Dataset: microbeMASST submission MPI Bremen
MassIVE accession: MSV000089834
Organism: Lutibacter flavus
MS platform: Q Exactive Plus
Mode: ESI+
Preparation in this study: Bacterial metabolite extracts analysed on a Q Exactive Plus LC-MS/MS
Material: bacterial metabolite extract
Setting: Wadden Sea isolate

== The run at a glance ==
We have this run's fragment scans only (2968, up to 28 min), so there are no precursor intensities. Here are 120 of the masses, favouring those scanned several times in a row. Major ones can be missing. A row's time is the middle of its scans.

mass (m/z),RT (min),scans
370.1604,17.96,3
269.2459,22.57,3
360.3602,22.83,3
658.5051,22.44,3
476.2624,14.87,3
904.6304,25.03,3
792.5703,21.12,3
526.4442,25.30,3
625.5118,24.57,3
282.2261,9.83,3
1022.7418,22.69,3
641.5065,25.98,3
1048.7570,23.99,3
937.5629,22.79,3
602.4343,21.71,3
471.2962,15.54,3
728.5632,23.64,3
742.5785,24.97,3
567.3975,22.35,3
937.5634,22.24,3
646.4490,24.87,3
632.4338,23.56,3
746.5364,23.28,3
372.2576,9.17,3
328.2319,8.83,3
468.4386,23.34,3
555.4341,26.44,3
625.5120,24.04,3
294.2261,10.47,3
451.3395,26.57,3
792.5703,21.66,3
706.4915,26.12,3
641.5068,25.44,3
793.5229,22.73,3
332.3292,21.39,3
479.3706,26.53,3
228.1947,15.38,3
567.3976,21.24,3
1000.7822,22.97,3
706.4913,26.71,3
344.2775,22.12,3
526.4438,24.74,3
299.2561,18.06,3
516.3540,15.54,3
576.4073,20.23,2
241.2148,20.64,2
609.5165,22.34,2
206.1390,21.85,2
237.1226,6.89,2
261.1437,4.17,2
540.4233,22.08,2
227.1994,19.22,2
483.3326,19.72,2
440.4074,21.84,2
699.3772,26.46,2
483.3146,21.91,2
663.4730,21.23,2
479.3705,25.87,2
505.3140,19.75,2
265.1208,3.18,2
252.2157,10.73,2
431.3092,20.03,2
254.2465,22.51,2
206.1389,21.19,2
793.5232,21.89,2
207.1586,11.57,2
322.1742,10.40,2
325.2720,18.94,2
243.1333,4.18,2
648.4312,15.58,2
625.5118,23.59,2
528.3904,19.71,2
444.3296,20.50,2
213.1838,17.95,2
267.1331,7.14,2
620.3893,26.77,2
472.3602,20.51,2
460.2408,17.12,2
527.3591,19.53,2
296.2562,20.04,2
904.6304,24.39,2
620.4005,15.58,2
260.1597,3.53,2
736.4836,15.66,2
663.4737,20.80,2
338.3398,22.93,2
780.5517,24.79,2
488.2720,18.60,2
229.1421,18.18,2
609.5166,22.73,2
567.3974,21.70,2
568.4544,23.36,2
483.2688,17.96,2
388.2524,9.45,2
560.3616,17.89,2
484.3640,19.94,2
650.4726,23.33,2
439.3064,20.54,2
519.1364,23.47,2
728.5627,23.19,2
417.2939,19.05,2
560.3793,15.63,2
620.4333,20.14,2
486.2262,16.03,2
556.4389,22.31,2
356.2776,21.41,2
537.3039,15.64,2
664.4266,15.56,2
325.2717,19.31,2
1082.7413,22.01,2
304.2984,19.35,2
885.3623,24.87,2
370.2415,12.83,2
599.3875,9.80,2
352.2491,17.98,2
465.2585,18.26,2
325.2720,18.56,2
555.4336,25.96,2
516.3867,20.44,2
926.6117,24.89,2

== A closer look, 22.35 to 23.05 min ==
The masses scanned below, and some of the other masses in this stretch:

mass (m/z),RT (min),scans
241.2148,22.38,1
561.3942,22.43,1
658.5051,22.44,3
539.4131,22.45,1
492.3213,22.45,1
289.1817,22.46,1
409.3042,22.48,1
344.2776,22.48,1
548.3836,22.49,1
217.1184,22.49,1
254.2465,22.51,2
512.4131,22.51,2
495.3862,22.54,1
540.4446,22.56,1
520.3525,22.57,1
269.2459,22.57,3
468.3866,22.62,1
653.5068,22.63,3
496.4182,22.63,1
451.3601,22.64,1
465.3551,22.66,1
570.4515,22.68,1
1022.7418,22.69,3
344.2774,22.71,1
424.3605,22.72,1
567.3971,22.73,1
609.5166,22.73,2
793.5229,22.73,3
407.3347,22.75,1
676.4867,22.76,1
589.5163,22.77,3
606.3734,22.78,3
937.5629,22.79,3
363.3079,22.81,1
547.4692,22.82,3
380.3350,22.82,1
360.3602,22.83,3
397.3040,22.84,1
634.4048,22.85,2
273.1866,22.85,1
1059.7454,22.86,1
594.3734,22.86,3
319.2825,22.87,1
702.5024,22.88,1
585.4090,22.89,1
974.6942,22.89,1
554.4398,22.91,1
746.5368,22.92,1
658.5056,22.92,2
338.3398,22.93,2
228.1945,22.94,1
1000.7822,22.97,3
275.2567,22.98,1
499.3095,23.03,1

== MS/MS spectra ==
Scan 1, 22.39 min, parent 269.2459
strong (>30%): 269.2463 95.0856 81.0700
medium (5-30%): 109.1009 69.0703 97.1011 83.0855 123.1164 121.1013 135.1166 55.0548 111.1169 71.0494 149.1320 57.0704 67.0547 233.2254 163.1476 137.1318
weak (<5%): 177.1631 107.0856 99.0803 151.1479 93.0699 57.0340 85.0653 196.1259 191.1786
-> The ion is C17H33O2+. Confidence 1.00.
Annotated peaks:
269.2463: precursor
233.2254: C17H29+ (loss of 2 H2O)
191.1786: C14H23+
151.1479: C11H19+
137.1318: C10H17+
135.1166: C10H15+
123.1164: C9H15+
121.1013: C9H13+
111.1169: C8H15+
109.1009: C8H13+
107.0856: C8H11+
99.0803: C6H11O+
97.1011: C7H13+
95.0856: C7H11+
93.0699: C7H9+
85.0653: C5H9O+
83.0855: C6H11+
81.0700: C6H9+
71.0494: C4H7O+
69.0703: C5H9+
67.0547: C5H7+
57.0704: C4H9+
57.0340: C3H5O+
55.0548: C4H7+

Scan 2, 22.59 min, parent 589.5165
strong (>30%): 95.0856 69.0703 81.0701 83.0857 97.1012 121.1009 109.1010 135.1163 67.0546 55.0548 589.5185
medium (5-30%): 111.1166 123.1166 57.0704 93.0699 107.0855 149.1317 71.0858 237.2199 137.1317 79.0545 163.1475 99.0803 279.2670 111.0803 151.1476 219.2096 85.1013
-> The ion is C38H69O4+. Confidence 0.99.
Annotated peaks:
589.5185: precursor
279.2670: C19H35O+
237.2199: C16H29O+
219.2096: C16H27+
163.1475: C12H19+
151.1476: C11H19+
149.1317: C11H17+
137.1317: C10H17+
135.1163: C10H15+
123.1166: C9H15+
121.1009: C9H13+
111.1166: C8H15+
111.0803: C7H11O+
109.1010: C8H13+
107.0855: C8H11+
99.0803: C6H11O+
97.1012: C7H13+
95.0856: C7H11+
93.0699: C7H9+
85.1013: C6H13+
83.0857: C6H11+
81.0701: C6H9+
79.0545: C6H7+
71.0858: C5H11+
69.0703: C5H9+
67.0546: C5H7+
57.0704: C4H9+
55.0548: C4H7+

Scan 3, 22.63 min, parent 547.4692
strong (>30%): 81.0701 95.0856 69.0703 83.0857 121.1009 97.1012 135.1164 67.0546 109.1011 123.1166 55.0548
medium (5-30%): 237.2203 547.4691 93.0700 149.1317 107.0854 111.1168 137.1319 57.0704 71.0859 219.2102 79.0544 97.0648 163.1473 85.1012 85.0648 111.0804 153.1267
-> The ion is C35H63O4+. Confidence 0.99. Likely class: Glycerolipids.
Annotated peaks:
547.4691: precursor
237.2203: C16H29O+
219.2102: C16H27+
163.1473: C12H19+
153.1267: C10H17O+
149.1317: C11H17+
137.1319: C10H17+
135.1164: C10H15+
123.1166: C9H15+
121.1009: C9H13+
111.1168: C8H15+
111.0804: C7H11O+
109.1011: C8H13+
107.0854: C8H11+
97.1012: C7H13+
97.0648: C6H9O+
95.0856: C7H11+
93.0700: C7H9+
85.1012: C6H13+
85.0648: C5H9O+
83.0857: C6H11+
81.0701: C6H9+
79.0544: C6H7+
71.0859: C5H11+
69.0703: C5H9+
67.0546: C5H7+
57.0704: C4H9+
55.0548: C4H7+

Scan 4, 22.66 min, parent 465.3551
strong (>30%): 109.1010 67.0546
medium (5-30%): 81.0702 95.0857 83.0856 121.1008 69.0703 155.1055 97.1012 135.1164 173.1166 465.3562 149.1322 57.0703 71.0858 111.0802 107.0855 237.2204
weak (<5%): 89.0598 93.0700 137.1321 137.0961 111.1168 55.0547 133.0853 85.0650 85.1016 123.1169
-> The ion is C28H49O5+. May be an in-source fragment. Confidence 0.95.
Annotated peaks:
465.3562: precursor
237.2204: C16H29O+
173.1166: C9H17O3+
155.1055: C9H15O2+
149.1322: C11H17+
135.1164: C10H15+
121.1008: C9H13+
111.0802: C7H11O+
109.1010: C8H13+
107.0855: C8H11+
97.1012: C7H13+
95.0857: C7H11+
93.0700: C7H9+
83.0856: C6H11+
81.0702: C6H9+
71.0858: C5H11+
69.0703: C5H9+
67.0546: C5H7+
57.0703: C4H9+

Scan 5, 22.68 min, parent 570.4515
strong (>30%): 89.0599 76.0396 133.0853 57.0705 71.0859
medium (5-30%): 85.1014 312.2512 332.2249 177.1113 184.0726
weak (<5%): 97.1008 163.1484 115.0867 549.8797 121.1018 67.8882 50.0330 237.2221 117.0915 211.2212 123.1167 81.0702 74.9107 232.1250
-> The ion is C29H64NO9+. Confidence 1.00. Likely class: Organooxygen compounds.
Annotated peaks:
177.1113: C8H17O4+
133.0853: C6H13O3+
97.1008: C7H13+
89.0599: C4H9O2+
85.1014: C6H13+
71.0859: C5H11+
57.0705: C4H9+

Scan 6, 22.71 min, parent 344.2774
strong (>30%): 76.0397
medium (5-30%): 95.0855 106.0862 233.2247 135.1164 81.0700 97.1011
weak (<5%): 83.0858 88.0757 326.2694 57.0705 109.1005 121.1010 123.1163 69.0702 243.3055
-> The ion is C19H38NO4+. Confidence 1.00. Likely class: Carboxylic acids and derivatives.
Annotated peaks:
326.2694: C19H36NO3+ (loss of H2O)
135.1164: C10H15+
106.0862: C4H12NO2+
97.1011: C7H13+
95.0855: C7H11+
88.0757: C4H10NO+
83.0858: C6H11+
81.0700: C6H9+
76.0397: C2H6NO2+

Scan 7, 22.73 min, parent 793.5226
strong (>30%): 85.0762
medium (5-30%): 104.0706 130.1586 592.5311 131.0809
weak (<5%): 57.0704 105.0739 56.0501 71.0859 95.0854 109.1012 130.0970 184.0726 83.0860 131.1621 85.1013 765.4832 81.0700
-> Fragments with one fitting formula: 131.0809 C5H11N2O2+, 130.1586 C8H20N+, 104.0706 C4H10NO2+, 85.0762 C4H9N2+.

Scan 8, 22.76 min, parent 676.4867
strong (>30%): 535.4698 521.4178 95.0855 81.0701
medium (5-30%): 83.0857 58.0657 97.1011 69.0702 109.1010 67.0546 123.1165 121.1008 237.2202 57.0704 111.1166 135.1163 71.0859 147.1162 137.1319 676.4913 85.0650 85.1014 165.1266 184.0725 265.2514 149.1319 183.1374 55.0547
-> The ion is C36H71NO8P+. Confidence 1.00. Likely class: Glycerophospholipids.
Annotated peaks:
676.4913: precursor
535.4698: C34H63O4+
521.4178: C32H57O5+
265.2514: C18H33O+
237.2202: C16H29O+
184.0725: C5H15NO4P+
183.1374: C11H19O2+
165.1266: C11H17O+
149.1319: C11H17+
147.1162: C11H15+
137.1319: C10H17+
135.1163: C10H15+
123.1165: C9H15+
121.1008: C9H13+
111.1166: C8H15+
109.1010: C8H13+
97.1011: C7H13+
95.0855: C7H11+
85.1014: C6H13+
85.0650: C5H9O+
83.0857: C6H11+
81.0701: C6H9+
71.0859: C5H11+
69.0702: C5H9+
67.0546: C5H7+
58.0657: C3H8N+
57.0704: C4H9+
55.0547: C4H7+

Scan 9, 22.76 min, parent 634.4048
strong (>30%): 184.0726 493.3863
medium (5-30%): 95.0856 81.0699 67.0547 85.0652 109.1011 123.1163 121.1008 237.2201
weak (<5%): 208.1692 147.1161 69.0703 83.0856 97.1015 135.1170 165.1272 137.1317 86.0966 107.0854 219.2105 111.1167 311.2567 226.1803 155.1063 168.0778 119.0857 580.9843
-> The ion is C32H61NO9P+. Confidence 0.96. Likely class: Glycerophospholipids.
Annotated peaks:
493.3863: C30H53O5+
237.2201: C16H29O+
208.1692: C13H22NO+
184.0726: C5H15NO4P+
147.1161: C11H15+
135.1170: C10H15+
123.1163: C9H15+
121.1008: C9H13+
109.1011: C8H13+
97.1015: C7H13+
95.0856: C7H11+
85.0652: C5H9O+
83.0856: C6H11+
81.0699: C6H9+
69.0703: C5H9+
67.0547: C5H7+

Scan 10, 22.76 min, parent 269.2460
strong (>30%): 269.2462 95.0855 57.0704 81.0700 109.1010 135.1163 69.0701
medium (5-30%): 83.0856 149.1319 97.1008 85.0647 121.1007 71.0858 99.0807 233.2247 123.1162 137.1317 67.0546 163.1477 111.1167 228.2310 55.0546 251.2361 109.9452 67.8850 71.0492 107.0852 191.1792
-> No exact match. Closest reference: FA 16:1 ([M+H]+ 255.2319), shifted by +14.0157 (+CH2). That gives C17H32O2 ([M+H]+). Suggests one more CH2 (methylated form or homolog). The formula is firmer than the structure.
Annotated peaks:
269.2462: precursor
251.2361: C17H31O+ (loss of H2O)
191.1792: C14H23+
137.1317: C10H17+
135.1163: C10H15+
123.1162: C9H15+
121.1007: C9H13+
111.1167: C8H15+
109.1010: C8H13+
107.0852: C8H11+
99.0807: C6H11O+
97.1008: C7H13+
95.0855: C7H11+
85.0647: C5H9O+
83.0856: C6H11+
81.0700: C6H9+
71.0858: C5H11+
71.0492: C4H7O+
69.0701: C5H9+
67.0546: C5H7+
57.0704: C4H9+
55.0546: C4H7+

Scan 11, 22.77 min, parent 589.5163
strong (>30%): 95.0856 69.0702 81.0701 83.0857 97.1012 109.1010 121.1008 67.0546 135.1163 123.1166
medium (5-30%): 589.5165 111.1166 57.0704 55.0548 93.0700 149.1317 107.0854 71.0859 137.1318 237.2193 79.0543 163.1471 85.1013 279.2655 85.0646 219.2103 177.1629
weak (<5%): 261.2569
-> The ion is C38H69O4+. Confidence 0.99. Likely class: Glycerolipids.
Annotated peaks:
589.5165: precursor
261.2569: C19H33+
219.2103: C16H27+
177.1629: C13H21+
163.1471: C12H19+
149.1317: C11H17+
137.1318: C10H17+
135.1163: C10H15+
123.1166: C9H15+
121.1008: C9H13+
111.1166: C8H15+
109.1010: C8H13+
107.0854: C8H11+
97.1012: C7H13+
95.0856: C7H11+
93.0700: C7H9+
85.1013: C6H13+
85.0646: C5H9O+
83.0857: C6H11+
81.0701: C6H9+
79.0543: C6H7+
71.0859: C5H11+
69.0702: C5H9+
67.0546: C5H7+
57.0704: C4H9+
55.0548: C4H7+

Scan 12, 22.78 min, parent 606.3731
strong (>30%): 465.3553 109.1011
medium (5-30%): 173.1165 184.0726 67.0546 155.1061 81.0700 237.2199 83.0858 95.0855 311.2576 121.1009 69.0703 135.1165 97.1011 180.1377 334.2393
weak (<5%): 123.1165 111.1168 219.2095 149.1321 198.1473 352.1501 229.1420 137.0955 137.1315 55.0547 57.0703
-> The ion is C30H57NO9P+. Confidence 0.97. Likely class: Glycerophospholipids.
Annotated peaks:
465.3553: C28H49O5+
352.1501: C14H27NO7P+
311.2576: C19H35O3+
219.2095: C16H27+
184.0726: C5H15NO4P+
180.1377: C11H18NO+
173.1165: C9H17O3+
155.1061: C9H15O2+
149.1321: C11H17+
137.0955: C9H13O+
135.1165: C10H15+
123.1165: C9H15+
121.1009: C9H13+
111.1168: C8H15+
109.1011: C8H13+
97.1011: C7H13+
95.0855: C7H11+
83.0858: C6H11+
81.0700: C6H9+
69.0703: C5H9+
67.0546: C5H7+

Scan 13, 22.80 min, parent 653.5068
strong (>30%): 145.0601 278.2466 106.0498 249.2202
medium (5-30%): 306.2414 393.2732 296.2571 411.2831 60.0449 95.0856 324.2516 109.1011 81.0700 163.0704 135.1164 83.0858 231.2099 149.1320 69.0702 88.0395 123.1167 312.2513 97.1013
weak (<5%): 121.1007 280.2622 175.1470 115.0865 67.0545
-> Ion C37H69N2O7+, likely [M+H]+ of C37H68N2O7; structure open. Confidence 1.00. Likely class: Carboxylic acids and derivatives.
Annotated peaks:
411.2831: C22H39N2O5+
393.2732: C22H37N2O4+
324.2516: C19H34NO3+
306.2414: C19H32NO2+
296.2571: C18H34NO2+
280.2622: C18H34NO+
278.2466: C18H32NO+
249.2202: C17H29O+
231.2099: C17H27+
175.1470: C13H19+
163.0704: C5H11N2O4+
149.1320: C11H17+
145.0601: C5H9N2O3+
135.1164: C10H15+
123.1167: C9H15+
121.1007: C9H13+
109.1011: C8H13+
106.0498: C3H8NO3+
97.1013: C7H13+
95.0856: C7H11+
88.0395: C3H6NO2+
83.0858: C6H11+
81.0700: C6H9+
69.0702: C5H9+
60.0449: C2H6NO+

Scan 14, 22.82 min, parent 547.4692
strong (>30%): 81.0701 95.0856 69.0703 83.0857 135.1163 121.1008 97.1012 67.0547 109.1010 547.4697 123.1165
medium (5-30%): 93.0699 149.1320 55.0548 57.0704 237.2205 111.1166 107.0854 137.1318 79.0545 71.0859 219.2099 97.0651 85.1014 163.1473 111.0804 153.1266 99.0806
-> The ion is C35H63O4+. Confidence 0.99. Likely class: Glycerolipids.
Annotated peaks:
547.4697: precursor
237.2205: C16H29O+
219.2099: C16H27+
163.1473: C12H19+
153.1266: C10H17O+
149.1320: C11H17+
137.1318: C10H17+
135.1163: C10H15+
123.1165: C9H15+
121.1008: C9H13+
111.1166: C8H15+
111.0804: C7H11O+
109.1010: C8H13+
107.0854: C8H11+
99.0806: C6H11O+
97.1012: C7H13+
97.0651: C6H9O+
95.0856: C7H11+
93.0699: C7H9+
85.1014: C6H13+
83.0857: C6H11+
81.0701: C6H9+
79.0545: C6H7+
71.0859: C5H11+
69.0703: C5H9+
67.0547: C5H7+
57.0704: C4H9+
55.0548: C4H7+

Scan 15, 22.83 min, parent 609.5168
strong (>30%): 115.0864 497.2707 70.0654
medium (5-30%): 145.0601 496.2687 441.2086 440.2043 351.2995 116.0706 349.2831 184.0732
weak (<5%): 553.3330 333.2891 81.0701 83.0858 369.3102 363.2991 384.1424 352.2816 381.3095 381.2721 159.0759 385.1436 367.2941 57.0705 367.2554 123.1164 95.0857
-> Ion C36H69N2O5+, likely [M+H]+ of C36H68N2O5; structure open. Confidence 0.95. Likely class: Carboxylic acids and derivatives.
Possible structures for C36H68N2O5 [M+H]+ (probability):
CCCCCC=CCCCCCCCC(=O)OC(CCCCCCCC)CCCCCCC(=O)NC(CCCN)C(=O)O 4%
CCCCCCC=CCCCCCCCC(=O)OC(CCCCCCC)CCCCCCC(=O)NC(CCCN)C(=O)O 4%
CC(C)CCCCCCCC=CCCC(=O)OC(CCCCCCCCCCC(C)C)CC(=O)NC(CCCN)C(=O)O (in silico) 3%
other 89%
Annotated peaks:
369.3102: C21H41N2O3+
363.2991: C22H39N2O2+
351.2995: C21H39N2O2+
349.2831: C21H37N2O2+
333.2891: C21H37N2O+
145.0601: C5H9N2O3+
116.0706: C5H10NO2+
115.0864: C5H11N2O+
83.0858: C6H11+
81.0701: C6H9+
70.0654: C4H8N+

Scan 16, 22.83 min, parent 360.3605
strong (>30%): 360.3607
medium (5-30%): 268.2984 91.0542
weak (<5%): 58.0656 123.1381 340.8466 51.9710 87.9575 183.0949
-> The ion is C25H46N+. Confidence 1.00. Likely class: Benzene and substituted derivatives.
Annotated peaks:
360.3607: precursor
268.2984: C18H38N+ (loss of C7H8)
91.0542: C7H7+
58.0656: C3H8N+

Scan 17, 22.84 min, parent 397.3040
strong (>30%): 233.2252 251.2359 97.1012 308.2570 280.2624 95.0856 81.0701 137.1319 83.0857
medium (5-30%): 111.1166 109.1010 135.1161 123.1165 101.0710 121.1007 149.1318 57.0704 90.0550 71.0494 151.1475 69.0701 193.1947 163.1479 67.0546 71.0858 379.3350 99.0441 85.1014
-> Tentative composition C22H41N2O4+. Confidence 0.62.
Annotated peaks:
308.2570: C19H34NO2+ (loss of C3H7NO2)
280.2624: C18H34NO+
251.2359: C17H31O+
233.2252: C17H29+
193.1947: C14H25+
163.1479: C12H19+
151.1475: C11H19+
149.1318: C11H17+
137.1319: C10H17+
135.1161: C10H15+
123.1165: C9H15+
121.1007: C9H13+
111.1166: C8H15+
109.1010: C8H13+
101.0710: C4H9N2O+
99.0441: C5H7O2+
97.1012: C7H13+
95.0856: C7H11+
90.0550: C3H8NO2+
85.1014: C6H13+
83.0857: C6H11+
81.0701: C6H9+
71.0858: C5H11+
71.0494: C4H7O+
69.0701: C5H9+
67.0546: C5H7+
57.0704: C4H9+

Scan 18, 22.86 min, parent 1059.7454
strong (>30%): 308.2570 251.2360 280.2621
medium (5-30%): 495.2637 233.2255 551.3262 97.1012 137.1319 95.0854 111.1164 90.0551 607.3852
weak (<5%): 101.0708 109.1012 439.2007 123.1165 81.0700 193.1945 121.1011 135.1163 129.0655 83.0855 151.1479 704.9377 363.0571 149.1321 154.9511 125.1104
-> Fragments with one fitting formula: 137.1319 C10H17+, 111.1164 C8H15+, 97.1012 C7H13+, 95.0854 C7H11+, 90.0551 C3H8NO2+.

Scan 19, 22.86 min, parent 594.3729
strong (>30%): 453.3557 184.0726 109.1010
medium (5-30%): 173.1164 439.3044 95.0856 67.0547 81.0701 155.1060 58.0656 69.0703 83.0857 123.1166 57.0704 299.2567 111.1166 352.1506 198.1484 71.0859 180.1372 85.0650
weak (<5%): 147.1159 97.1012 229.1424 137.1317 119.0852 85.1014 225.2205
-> The ion is C29H57NO9P+. Confidence 0.99. Likely class: Glycerophospholipids.
Annotated peaks:
453.3557: C27H49O5+
439.3044: C25H43O6+
352.1506: C14H27NO7P+
299.2567: C18H35O3+
229.1424: C12H21O4+
198.1484: C11H20NO2+
184.0726: C5H15NO4P+
180.1372: C11H18NO+
173.1164: C9H17O3+
155.1060: C9H15O2+
147.1159: C11H15+
137.1317: C10H17+
123.1166: C9H15+
111.1166: C8H15+
109.1010: C8H13+
97.1012: C7H13+
95.0856: C7H11+
85.0650: C5H9O+
83.0857: C6H11+
81.0701: C6H9+
71.0859: C5H11+
69.0703: C5H9+
67.0547: C5H7+
58.0656: C3H8N+
57.0704: C4H9+

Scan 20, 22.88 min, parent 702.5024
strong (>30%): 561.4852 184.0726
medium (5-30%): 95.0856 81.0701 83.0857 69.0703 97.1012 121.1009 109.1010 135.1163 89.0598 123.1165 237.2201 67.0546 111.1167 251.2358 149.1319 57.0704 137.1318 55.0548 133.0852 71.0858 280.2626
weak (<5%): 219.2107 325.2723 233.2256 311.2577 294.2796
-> The ion is C38H73NO8P+. Confidence 1.00. Likely class: Glycerophospholipids.
Annotated peaks:
561.4852: C36H65O4+
325.2723: C20H37O3+
311.2577: C19H35O3+
294.2796: C19H36NO+
280.2626: C18H34NO+
251.2358: C17H31O+
237.2201: C16H29O+
233.2256: C17H29+
219.2107: C16H27+
184.0726: C5H15NO4P+
149.1319: C11H17+
137.1318: C10H17+
135.1163: C10H15+
123.1165: C9H15+
121.1009: C9H13+
111.1167: C8H15+
109.1010: C8H13+
97.1012: C7H13+
95.0856: C7H11+
83.0857: C6H11+
81.0701: C6H9+
71.0858: C5H11+
69.0703: C5H9+
67.0546: C5H7+
57.0704: C4H9+
55.0548: C4H7+

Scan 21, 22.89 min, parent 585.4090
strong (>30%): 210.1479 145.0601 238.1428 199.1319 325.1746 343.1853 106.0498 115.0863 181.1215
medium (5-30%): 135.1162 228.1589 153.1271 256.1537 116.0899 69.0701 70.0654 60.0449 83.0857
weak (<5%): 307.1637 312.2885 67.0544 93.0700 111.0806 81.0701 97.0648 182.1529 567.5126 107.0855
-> Ion C31H57N2O8+, likely [M+H]+ of C31H56N2O8; structure open. Confidence 0.93. Likely class: Carboxylic acids and derivatives.
Annotated peaks:
343.1853: C16H27N2O6+
325.1746: C16H25N2O5+
312.2885: C19H38NO2+
307.1637: C16H23N2O4+
256.1537: C13H22NO4+
238.1428: C13H20NO3+
228.1589: C12H22NO3+
210.1479: C12H20NO2+
199.1319: C11H19O3+
181.1215: C11H17O2+
153.1271: C10H17O+
145.0601: C5H9N2O3+
135.1162: C10H15+
115.0863: C5H11N2O+
111.0806: C7H11O+
106.0498: C3H8NO3+
93.0700: C7H9+
83.0857: C6H11+
70.0654: C4H8N+
69.0701: C5H9+
67.0544: C5H7+
60.0449: C2H6NO+

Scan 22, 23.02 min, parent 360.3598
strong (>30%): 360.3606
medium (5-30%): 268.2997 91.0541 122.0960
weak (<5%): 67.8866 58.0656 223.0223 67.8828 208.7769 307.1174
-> The ion is C25H46N+. Confidence 1.00. Likely class: Benzene and substituted derivatives.
Annotated peaks:
360.3606: precursor
268.2997: C18H38N+ (loss of C7H8)
122.0960: C8H12N+
91.0541: C7H7+
58.0656: C3H8N+

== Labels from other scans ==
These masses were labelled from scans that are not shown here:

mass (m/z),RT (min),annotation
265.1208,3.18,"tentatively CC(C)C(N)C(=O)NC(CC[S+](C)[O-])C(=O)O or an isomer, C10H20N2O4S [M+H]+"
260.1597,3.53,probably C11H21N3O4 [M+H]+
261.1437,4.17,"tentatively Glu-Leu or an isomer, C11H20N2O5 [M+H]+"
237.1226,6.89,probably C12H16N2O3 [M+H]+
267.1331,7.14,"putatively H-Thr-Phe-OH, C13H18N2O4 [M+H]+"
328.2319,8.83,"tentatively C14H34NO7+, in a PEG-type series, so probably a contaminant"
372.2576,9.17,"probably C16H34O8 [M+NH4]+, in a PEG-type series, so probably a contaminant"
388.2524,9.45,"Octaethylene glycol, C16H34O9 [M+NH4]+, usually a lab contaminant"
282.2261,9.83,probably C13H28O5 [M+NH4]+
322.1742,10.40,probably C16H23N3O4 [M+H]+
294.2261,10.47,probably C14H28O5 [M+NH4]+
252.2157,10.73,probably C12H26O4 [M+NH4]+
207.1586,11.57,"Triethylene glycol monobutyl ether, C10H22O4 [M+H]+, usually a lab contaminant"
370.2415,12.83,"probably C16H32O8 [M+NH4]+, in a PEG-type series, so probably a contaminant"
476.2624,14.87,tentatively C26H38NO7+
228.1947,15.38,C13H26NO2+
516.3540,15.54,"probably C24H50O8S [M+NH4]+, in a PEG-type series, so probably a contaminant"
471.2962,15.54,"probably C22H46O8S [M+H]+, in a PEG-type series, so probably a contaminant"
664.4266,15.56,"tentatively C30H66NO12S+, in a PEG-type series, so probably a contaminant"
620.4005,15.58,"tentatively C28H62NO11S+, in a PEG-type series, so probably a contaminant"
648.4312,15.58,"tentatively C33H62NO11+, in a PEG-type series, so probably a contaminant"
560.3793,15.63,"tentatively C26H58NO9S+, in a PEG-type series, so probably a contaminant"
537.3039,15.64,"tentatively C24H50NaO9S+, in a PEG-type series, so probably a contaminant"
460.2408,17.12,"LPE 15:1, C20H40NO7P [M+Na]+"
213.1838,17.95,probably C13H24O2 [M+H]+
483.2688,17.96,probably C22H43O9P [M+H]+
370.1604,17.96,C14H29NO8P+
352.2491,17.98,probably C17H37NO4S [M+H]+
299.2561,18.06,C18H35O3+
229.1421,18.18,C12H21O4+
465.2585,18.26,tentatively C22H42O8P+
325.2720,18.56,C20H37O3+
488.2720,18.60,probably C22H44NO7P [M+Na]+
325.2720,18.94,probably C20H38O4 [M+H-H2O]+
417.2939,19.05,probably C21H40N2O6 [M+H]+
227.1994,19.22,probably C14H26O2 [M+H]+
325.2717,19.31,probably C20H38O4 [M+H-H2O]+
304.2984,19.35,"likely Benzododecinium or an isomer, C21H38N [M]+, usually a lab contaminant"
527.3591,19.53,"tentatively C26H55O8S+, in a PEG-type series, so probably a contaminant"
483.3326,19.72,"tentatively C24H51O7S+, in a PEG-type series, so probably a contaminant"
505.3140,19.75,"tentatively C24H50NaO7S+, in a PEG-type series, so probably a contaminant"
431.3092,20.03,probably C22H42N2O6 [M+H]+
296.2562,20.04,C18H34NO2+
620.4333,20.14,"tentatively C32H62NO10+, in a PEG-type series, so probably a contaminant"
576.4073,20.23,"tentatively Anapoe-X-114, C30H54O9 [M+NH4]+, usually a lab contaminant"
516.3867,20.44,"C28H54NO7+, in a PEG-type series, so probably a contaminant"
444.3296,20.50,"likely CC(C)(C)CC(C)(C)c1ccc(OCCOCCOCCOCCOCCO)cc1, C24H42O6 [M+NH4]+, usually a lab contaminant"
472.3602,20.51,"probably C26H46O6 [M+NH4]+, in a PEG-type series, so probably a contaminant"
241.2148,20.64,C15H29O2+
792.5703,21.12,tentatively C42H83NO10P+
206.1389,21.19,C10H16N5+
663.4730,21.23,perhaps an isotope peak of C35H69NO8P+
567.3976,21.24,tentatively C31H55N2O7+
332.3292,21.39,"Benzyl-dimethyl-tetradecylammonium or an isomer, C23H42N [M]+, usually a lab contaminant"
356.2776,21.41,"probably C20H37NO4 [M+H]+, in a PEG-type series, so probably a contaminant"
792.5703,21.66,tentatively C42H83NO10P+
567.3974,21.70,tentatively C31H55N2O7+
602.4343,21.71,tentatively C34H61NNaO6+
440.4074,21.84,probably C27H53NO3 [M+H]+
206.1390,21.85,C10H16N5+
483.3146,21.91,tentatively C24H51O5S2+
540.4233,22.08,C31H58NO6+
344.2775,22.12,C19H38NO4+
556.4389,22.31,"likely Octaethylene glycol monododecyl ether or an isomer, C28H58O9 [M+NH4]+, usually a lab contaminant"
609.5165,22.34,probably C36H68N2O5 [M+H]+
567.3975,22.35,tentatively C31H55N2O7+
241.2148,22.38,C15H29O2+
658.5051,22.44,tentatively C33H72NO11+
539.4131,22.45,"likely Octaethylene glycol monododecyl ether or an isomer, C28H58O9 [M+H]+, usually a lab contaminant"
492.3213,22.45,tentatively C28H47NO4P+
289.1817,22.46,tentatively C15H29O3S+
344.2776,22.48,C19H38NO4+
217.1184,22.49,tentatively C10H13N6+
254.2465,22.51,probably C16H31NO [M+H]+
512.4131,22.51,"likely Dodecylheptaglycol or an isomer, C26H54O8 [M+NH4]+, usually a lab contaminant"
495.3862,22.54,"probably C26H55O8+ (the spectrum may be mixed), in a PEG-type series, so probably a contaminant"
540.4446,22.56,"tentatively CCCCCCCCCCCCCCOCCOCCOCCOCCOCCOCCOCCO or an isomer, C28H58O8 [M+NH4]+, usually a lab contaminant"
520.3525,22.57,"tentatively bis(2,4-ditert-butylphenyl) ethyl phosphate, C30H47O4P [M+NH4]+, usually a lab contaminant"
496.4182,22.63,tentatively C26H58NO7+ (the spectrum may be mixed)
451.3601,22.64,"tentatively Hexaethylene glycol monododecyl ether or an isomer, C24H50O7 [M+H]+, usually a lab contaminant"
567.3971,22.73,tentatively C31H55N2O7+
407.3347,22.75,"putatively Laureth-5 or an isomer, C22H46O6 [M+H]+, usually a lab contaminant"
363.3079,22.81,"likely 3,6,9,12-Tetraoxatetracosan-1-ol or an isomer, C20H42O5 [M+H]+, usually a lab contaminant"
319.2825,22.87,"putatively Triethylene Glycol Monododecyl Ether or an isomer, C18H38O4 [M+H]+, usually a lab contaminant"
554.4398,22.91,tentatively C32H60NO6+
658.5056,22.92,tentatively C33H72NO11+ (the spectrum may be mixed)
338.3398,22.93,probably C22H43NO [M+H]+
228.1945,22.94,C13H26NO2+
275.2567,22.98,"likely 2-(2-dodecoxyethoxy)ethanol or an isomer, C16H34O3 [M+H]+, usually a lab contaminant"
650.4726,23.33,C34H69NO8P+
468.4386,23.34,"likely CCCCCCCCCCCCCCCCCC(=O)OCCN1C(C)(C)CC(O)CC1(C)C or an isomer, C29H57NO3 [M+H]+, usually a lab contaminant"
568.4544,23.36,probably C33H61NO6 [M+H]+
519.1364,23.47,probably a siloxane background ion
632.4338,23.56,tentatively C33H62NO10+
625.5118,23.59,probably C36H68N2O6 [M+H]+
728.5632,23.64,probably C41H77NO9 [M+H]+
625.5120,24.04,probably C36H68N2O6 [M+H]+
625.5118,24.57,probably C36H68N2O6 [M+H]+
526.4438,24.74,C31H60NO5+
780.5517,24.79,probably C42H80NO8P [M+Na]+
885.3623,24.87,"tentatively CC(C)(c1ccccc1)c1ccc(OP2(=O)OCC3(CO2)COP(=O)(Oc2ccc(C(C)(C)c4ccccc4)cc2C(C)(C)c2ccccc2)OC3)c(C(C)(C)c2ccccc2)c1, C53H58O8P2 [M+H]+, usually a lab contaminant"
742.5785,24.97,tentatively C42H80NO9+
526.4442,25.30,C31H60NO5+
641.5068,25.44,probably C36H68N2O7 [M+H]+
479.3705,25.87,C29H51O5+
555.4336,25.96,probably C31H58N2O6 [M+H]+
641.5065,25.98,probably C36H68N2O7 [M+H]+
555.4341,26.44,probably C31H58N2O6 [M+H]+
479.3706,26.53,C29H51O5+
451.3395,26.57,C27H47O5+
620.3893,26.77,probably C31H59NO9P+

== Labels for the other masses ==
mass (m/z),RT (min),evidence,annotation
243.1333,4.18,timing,probably [M+H-H2O]+ of the molecule that gives 261.1437 (tentatively Glu-Leu or an isomer)
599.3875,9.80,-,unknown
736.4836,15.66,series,"likely a PEG-type polymer or detergent, in a series 44.026 Da apart in neutral mass"
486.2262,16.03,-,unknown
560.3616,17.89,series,"likely a PEG-type polymer or detergent, in a series 44.026 Da apart in neutral mass"
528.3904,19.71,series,"likely a PEG-type polymer or detergent, in a series 44.026 Da apart in neutral mass"
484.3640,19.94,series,"likely a PEG-type polymer or detergent, in a series 44.026 Da apart in neutral mass"
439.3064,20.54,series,"likely a PEG-type polymer or detergent, in a series 44.026 Da apart in neutral mass"
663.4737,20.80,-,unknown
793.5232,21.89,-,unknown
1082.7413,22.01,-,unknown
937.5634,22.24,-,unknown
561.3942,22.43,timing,"probably [M+Na]+ of the molecule that gives 539.4131 (likely Octaethylene glycol monododecyl ether or an isomer), usually a lab contaminant"
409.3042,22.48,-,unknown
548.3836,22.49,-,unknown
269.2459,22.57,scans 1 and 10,probably C17H32O2 [M+H]+
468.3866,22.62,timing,"probably [M+NH4]+ of the molecule that gives 451.3601 (tentatively Hexaethylene glycol monododecyl ether or an isomer), usually a lab contaminant"
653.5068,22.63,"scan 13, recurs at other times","probably C37H68N2O7 [M+H]+ (perhaps background, or a peak's tail)"
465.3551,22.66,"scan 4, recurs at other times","probably C28H49O5+ (perhaps background, or a peak's tail)"
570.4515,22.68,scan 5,C29H64NO9+
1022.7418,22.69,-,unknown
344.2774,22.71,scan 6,C19H38NO4+
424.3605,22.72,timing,"probably [M+NH4]+ of the molecule that gives 407.3347 (putatively Laureth-5 or an isomer), usually a lab contaminant"
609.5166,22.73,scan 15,probably C36H68N2O5 [M+H]+
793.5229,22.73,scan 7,unknown
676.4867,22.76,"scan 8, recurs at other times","C36H71NO8P+ (perhaps background, or a peak's tail)"
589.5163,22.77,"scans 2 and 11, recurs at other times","C38H69O4+ (perhaps background, or a peak's tail)"
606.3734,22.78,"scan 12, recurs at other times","C30H57NO9P+ (perhaps background, or a peak's tail)"
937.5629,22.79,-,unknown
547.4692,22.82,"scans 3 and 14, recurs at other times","C35H63O4+ (perhaps background, or a peak's tail)"
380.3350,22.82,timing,"probably [M+NH4]+ of the molecule that gives 363.3079 (likely 3,6,9,12-Tetraoxatetracosan-1-ol or an isomer), usually a lab contaminant"
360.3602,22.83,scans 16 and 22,C25H46N+
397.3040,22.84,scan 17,tentatively C22H41N2O4+
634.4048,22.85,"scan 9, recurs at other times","C32H61NO9P+ (perhaps background, or a peak's tail)"
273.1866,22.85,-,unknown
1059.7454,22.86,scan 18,unknown
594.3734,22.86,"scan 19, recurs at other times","C29H57NO9P+ (perhaps background, or a peak's tail)"
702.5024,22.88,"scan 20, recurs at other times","C38H73NO8P+ (perhaps background, or a peak's tail)"
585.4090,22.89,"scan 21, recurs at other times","probably C31H56N2O8 [M+H]+ (perhaps background, or a peak's tail)"
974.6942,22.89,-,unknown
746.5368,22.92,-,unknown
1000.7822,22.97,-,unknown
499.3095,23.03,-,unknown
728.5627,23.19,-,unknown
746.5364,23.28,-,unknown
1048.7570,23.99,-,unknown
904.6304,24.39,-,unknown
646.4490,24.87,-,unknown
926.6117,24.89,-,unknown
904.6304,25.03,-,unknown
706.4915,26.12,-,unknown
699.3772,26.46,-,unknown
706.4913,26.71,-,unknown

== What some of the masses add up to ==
- At 4.17 min, 2 masses probably come from one molecule, tentatively Glu-Leu or an isomer (C11H20N2O5): 261.1437 [M+H]+ and 243.1333 [M+H-H2O]+.
- At 22.45 min, 2 masses probably come from one molecule, likely Octaethylene glycol monododecyl ether or an isomer (C28H58O9), usually a lab contaminant: 539.4131 [M+H]+ and 561.3942 [M+Na]+.
- At 22.64 min, 2 masses probably come from one molecule, tentatively Hexaethylene glycol monododecyl ether or an isomer (C24H50O7), usually a lab contaminant: 451.3601 [M+H]+ and 468.3866 [M+NH4]+.
- At 22.75 min, 2 masses probably come from one molecule, putatively Laureth-5 or an isomer (C22H46O6), usually a lab contaminant: 407.3347 [M+H]+ and 424.3605 [M+NH4]+.
- At 22.81 min, 2 masses probably come from one molecule, likely 3,6,9,12-Tetraoxatetracosan-1-ol or an isomer (C20H42O5), usually a lab contaminant: 363.3079 [M+H]+ and 380.3350 [M+NH4]+.